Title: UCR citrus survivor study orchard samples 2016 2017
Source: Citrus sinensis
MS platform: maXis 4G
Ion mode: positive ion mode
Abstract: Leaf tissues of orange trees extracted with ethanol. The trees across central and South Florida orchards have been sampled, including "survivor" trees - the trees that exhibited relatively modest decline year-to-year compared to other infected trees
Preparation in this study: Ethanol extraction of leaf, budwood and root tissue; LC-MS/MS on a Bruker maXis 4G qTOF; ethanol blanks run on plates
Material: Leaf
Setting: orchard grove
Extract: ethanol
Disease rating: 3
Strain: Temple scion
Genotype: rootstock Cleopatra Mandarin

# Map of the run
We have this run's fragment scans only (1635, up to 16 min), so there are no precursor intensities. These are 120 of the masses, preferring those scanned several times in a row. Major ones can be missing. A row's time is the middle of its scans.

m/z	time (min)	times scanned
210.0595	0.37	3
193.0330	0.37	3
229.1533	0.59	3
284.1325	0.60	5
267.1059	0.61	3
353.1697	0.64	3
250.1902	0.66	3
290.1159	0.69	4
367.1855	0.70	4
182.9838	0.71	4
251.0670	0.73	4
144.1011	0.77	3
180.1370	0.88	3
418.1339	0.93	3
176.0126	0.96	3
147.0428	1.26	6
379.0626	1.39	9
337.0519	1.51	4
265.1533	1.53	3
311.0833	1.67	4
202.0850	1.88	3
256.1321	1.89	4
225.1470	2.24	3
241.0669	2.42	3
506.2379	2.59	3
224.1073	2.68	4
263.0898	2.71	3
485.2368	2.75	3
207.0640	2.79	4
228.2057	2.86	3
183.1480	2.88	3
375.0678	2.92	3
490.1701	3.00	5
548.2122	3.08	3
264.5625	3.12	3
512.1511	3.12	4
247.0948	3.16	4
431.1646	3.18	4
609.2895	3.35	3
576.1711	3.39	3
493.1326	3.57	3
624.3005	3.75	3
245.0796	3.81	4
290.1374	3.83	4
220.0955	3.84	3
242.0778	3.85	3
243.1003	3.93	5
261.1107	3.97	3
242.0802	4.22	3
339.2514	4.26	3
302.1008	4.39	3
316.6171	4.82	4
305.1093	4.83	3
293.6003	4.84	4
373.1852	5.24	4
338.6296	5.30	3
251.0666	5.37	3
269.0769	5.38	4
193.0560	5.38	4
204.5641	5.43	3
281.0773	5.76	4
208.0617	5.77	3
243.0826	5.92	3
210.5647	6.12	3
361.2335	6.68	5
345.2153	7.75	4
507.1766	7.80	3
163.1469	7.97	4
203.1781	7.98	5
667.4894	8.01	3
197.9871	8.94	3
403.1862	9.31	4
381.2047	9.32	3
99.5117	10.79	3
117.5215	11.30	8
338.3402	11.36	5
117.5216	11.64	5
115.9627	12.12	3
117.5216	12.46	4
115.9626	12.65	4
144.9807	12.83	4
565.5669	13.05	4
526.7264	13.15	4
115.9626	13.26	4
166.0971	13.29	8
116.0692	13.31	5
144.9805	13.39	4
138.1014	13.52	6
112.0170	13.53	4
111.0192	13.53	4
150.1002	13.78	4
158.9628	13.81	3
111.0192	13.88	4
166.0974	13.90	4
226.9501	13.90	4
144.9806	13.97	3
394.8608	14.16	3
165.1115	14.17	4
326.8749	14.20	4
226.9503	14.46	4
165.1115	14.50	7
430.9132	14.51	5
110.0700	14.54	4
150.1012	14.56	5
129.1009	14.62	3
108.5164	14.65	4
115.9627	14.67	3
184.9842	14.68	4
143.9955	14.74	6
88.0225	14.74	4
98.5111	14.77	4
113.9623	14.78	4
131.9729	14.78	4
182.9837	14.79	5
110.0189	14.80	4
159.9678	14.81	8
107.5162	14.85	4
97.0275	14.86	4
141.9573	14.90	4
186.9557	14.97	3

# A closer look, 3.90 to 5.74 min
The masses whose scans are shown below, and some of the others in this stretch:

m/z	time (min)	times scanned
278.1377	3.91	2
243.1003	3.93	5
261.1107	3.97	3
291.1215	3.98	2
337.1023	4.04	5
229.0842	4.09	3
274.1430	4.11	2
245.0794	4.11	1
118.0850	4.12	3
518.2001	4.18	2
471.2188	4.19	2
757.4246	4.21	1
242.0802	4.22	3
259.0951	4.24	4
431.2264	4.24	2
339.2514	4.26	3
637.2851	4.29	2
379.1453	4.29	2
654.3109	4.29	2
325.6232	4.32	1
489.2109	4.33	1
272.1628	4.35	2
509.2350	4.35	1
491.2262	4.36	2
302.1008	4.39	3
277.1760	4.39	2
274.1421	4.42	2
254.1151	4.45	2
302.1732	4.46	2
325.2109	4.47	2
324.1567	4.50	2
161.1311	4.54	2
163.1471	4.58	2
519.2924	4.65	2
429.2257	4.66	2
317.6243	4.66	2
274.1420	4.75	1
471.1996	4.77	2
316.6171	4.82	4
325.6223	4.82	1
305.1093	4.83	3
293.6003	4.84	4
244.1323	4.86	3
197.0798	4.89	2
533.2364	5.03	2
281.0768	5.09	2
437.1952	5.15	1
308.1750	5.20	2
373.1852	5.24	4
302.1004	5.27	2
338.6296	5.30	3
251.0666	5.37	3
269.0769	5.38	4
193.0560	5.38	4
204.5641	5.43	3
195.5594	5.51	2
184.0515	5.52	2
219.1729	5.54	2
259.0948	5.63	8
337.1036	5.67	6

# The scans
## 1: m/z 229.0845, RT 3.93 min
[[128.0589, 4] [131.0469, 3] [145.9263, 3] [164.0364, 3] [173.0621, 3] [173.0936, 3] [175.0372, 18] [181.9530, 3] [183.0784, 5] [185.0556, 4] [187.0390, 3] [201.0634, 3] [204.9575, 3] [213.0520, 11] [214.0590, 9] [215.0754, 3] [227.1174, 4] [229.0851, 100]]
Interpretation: Ion formula probably C14H13O3+.

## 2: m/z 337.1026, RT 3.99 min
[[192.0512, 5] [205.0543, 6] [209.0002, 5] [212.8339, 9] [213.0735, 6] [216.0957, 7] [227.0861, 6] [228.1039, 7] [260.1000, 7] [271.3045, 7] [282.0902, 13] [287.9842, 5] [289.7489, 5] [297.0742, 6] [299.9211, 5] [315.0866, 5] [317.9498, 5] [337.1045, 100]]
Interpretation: Ion formula probably C18H18NaO5+. This ion alone may not settle the call.

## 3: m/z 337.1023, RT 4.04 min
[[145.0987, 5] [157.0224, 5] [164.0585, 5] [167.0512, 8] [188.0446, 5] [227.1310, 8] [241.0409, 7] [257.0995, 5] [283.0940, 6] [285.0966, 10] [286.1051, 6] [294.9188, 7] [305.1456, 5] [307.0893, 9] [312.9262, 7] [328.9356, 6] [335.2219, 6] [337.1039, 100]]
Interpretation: The ion is C18H18NaO5+. This ion alone may not settle the call.

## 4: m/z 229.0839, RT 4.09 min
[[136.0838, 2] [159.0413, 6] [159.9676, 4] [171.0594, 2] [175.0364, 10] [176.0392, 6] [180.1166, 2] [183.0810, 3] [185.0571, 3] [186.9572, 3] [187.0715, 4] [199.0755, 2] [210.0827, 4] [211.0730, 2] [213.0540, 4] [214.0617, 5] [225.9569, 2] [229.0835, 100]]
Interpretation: The ion is C14H13O3+. A better scan would help confirm this.

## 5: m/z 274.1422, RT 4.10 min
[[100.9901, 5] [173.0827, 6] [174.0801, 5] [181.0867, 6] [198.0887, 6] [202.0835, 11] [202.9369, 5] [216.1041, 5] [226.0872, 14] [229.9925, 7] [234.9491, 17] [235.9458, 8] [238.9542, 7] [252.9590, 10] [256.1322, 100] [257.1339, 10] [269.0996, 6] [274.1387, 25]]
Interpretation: Ion formula probably C16H20NO3+.
Peaks:
  274.1387 = C16H20NO3+ precursor
  256.1322 = C16H18NO2+ loss of H2O
  202.0835 = C12H12NO2+ loss of C4H8O
  198.0887 = C13H12NO+ loss of C3H8O2

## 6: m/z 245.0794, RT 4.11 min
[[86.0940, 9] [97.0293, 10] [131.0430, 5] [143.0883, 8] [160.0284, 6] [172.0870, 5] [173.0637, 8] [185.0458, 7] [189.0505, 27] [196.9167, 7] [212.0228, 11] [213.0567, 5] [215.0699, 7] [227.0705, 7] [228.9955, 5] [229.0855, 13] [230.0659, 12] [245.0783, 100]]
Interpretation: The ion is C14H13O4+. A better scan would help confirm this.

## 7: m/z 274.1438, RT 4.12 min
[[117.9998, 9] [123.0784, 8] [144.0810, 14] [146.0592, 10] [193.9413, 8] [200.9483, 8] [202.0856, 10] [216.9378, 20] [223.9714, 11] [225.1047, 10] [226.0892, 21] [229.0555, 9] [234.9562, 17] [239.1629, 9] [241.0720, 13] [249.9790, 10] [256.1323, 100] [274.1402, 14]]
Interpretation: Likely formula C16H19NO3 ([M+H]+, ion C16H20NO3+).
Peaks:
  274.1402 = C16H20NO3+ precursor
  256.1323 = C16H18NO2+ loss of H2O
  202.0856 = C12H12NO2+ loss of C4H8O
  146.0592 = C9H8NO+ loss of C7H12O2
  144.0810 = C10H10N+ loss of C6H10O3
  123.0784 = C8H11O+ loss of C8H9NO2

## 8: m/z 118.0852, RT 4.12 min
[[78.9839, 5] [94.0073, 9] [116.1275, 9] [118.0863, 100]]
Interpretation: Ion formula probably C5H12NO2+. A better scan would help confirm this.

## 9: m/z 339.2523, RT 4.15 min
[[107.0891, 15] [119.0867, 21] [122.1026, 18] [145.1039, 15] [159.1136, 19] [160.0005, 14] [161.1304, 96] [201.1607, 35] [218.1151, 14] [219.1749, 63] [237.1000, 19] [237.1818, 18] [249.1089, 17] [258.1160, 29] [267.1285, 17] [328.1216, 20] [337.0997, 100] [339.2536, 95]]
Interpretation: Ion formula probably C20H35O4+. Much of the strong signal is not assigned to this ion.

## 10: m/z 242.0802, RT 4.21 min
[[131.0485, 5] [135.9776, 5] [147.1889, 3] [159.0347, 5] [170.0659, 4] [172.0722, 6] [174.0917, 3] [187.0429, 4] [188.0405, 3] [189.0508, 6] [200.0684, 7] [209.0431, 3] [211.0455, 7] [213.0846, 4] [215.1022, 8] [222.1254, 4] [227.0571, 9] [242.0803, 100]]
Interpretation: The ion is C14H12NO3+. A better scan would help confirm this.

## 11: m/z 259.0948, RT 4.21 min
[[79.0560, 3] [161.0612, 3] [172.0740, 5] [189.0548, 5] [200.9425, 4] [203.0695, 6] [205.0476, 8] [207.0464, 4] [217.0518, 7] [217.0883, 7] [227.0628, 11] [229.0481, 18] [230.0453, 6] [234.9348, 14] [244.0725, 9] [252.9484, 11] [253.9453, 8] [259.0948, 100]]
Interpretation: The ion is C15H15O4+. A better scan would help confirm this.

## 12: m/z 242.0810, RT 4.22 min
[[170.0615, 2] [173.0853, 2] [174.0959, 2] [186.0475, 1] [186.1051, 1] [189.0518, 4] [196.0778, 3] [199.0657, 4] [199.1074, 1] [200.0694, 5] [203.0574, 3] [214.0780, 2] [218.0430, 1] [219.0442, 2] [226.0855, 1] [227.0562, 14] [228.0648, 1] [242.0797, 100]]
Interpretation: Likely formula C14H11NO3 ([M+H]+, ion C14H12NO3+).
Peaks:
  242.0797 = C14H12NO3+ precursor
  228.0648 = C13H10NO3+ loss of CH2
  200.0694 = C12H10NO2+ loss of C2H2O
  189.0518 = C11H9O3+ loss of C3H3N
Ranked candidates for C14H11NO3 [M+H]+:
  0.09 Koeniginequinone A, COc1ccc2c3c([nH]c2c1)C(=O)C=C(C)C3=O
  0.07 8-methoxy-3-methyl-9H-carbazole-1,4-dione, COc1cccc2c3c([nH]c12)C(=O)C=C(C)C3=O
  0.04 8-methoxy-2-methyl-9H-carbazole-1,4-dione, COc1cccc2c3c([nH]c12)C(=O)C(C)=CC3=O
  0.04 1,3-dihydroxy-N-methylacridone, Cn1c2ccccc2c(=O)c2c(O)cc(O)cc21
  0.76 not listed

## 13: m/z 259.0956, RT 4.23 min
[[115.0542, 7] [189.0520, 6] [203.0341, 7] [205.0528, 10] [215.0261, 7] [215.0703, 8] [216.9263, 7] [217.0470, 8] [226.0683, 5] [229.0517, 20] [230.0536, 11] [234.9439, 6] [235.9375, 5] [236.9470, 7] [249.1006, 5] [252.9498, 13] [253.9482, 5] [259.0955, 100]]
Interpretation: Ion formula probably C15H15O4+.

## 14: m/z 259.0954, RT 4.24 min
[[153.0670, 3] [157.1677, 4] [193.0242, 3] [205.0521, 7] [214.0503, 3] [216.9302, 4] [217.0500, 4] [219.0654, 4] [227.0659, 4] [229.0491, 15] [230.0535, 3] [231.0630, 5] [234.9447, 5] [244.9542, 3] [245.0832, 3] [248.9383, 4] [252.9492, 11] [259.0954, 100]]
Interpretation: Ion formula probably C15H15O4+.

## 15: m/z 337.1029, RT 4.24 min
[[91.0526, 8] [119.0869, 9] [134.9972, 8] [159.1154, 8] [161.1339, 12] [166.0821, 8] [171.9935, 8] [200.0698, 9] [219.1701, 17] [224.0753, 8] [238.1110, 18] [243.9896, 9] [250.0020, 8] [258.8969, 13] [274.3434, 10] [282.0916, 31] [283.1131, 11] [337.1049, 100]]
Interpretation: Ion formula probably C18H18NaO5+. This ion alone may not settle the call.

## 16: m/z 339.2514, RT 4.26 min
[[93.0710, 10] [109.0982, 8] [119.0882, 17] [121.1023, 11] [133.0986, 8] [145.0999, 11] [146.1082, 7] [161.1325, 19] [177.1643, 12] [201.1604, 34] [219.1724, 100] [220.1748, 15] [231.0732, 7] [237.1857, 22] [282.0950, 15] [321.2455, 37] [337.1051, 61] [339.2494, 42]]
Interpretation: Ion formula probably C20H35O4+.

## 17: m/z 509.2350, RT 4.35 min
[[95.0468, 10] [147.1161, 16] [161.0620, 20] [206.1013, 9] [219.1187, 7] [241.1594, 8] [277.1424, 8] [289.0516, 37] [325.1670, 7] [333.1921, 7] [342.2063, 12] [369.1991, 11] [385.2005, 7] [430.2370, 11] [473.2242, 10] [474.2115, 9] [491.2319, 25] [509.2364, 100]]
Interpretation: Small ions: 147.1161 C11H15+.

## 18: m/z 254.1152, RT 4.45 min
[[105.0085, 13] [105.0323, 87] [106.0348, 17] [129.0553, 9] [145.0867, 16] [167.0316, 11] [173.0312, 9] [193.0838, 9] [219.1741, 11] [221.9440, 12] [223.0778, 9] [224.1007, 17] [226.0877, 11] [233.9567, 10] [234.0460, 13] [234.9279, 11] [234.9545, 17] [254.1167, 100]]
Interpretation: The ion is C16H16NO2+. A better scan would help confirm this.

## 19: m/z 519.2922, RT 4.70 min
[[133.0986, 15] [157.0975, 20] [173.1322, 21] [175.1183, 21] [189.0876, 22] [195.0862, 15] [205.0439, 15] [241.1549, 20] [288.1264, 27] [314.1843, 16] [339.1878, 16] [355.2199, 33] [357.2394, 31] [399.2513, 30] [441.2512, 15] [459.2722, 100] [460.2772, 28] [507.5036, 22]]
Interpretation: Losses from the precursor: C6H10O5 to 357.2394. Small ions: 173.1322 C13H17+.

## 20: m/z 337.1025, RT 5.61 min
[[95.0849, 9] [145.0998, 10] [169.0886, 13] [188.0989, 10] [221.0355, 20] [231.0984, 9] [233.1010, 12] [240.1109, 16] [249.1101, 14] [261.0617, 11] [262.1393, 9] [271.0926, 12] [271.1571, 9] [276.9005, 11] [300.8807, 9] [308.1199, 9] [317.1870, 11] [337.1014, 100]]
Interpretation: Ion formula probably C18H18NaO5+. This ion alone may not settle the call.

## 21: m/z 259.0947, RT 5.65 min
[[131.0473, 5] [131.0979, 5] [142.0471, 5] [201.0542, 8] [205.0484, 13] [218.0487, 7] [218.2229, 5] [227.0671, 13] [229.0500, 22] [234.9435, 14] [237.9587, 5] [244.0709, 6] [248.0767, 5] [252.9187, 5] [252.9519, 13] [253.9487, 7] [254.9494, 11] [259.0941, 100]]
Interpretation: The ion is C15H15O4+. A better scan would help confirm this.

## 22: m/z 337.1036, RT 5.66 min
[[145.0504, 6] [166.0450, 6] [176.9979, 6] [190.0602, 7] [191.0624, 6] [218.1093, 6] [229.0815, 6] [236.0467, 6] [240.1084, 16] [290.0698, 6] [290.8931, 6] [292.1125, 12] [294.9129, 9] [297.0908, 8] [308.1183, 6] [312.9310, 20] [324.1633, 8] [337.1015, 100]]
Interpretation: Ion formula probably C18H18NaO5+. This ion alone may not settle the call.

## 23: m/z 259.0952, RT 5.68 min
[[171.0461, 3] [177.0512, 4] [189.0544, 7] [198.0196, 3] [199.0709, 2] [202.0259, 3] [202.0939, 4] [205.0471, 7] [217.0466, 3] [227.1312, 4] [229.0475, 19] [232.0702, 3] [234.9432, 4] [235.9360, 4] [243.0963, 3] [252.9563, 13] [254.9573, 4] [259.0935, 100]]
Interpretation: Ion formula probably C15H15O4+.

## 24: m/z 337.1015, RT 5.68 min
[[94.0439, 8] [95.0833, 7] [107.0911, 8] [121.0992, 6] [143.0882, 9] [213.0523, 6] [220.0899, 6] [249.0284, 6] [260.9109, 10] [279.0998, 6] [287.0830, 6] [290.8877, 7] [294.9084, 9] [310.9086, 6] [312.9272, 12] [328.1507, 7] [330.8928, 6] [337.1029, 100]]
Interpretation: Ion formula probably C18H18NaO5+. This ion alone may not settle the call.

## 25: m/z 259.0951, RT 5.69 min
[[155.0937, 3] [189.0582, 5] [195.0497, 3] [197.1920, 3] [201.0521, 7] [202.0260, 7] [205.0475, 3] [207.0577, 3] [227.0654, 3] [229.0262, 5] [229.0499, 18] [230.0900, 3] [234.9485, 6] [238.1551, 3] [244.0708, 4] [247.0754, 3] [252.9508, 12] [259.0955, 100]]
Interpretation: Ion formula probably C15H15O4+.

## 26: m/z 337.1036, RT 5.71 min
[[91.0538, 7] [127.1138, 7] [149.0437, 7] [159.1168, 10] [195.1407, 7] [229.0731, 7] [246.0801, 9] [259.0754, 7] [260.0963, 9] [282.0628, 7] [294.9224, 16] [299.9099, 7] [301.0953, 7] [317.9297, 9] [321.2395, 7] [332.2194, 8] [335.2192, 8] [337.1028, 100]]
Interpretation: Ion formula probably C18H18NaO5+. This ion alone may not settle the call.

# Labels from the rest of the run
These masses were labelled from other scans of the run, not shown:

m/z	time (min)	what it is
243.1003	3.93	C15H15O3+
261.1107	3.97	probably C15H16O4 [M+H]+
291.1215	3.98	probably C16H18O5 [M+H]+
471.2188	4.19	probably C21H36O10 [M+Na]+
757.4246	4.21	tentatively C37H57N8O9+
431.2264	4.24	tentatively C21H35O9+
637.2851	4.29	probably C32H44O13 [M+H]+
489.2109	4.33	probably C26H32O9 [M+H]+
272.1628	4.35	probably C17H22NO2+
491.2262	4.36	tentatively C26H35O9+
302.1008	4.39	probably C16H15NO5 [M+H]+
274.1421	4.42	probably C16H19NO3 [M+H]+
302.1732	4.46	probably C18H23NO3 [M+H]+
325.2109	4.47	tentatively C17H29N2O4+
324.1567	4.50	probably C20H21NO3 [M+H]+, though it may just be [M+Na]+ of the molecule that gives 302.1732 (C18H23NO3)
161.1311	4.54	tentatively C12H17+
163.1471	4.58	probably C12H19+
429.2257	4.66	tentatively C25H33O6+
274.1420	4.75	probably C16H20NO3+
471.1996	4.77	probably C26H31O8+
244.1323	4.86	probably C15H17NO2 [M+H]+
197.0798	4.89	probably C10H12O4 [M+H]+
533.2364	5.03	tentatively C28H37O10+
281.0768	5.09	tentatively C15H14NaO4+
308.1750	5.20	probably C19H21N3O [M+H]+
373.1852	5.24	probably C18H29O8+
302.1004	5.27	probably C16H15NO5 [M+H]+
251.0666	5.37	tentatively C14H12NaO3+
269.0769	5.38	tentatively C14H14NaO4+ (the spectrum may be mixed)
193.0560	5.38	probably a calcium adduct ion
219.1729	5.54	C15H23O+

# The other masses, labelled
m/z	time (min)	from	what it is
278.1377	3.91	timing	probably [M+NH4]+ of the molecule that gives 261.1107 (C15H16O4)
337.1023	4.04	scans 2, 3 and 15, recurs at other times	tentatively C18H18NaO5+ (perhaps background, or a peak's tail)
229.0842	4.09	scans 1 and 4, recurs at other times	tentatively C14H13O3+ (perhaps background, or a peak's tail)
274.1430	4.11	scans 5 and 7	probably C16H19NO3 [M+H]+
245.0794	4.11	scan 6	probably C14H13O4+
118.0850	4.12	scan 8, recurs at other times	tentatively C5H12NO2+ (perhaps background, or a peak's tail)
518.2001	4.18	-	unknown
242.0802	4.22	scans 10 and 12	probably C14H11NO3 [M+H]+
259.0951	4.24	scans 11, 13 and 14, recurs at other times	probably C15H15O4+ (perhaps background, or a peak's tail)
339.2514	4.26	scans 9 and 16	tentatively C20H35O4+ (the spectrum may be mixed)
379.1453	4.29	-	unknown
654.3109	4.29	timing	probably [M+NH4]+ of the molecule that gives 637.2851 (C32H44O13)
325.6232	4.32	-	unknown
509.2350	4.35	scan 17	unknown
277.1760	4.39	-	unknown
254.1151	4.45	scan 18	probably C16H16NO2+
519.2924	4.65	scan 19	unknown
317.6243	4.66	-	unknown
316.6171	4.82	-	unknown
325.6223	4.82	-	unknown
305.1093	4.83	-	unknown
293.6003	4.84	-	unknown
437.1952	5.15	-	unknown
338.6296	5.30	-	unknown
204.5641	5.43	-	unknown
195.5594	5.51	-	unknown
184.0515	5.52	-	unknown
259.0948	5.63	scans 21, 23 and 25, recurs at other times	probably C15H15O4+ (perhaps background, or a peak's tail)
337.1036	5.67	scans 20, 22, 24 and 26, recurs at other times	tentatively C18H18NaO5+ (perhaps background, or a peak's tail)

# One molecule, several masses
- At 3.97 min, 2 masses probably come from one molecule, C15H16O4: 261.1107 [M+H]+ and 278.1377 [M+NH4]+.
- At 4.29 min, 2 masses probably come from one molecule, C32H44O13: 637.2851 [M+H]+ and 654.3109 [M+NH4]+.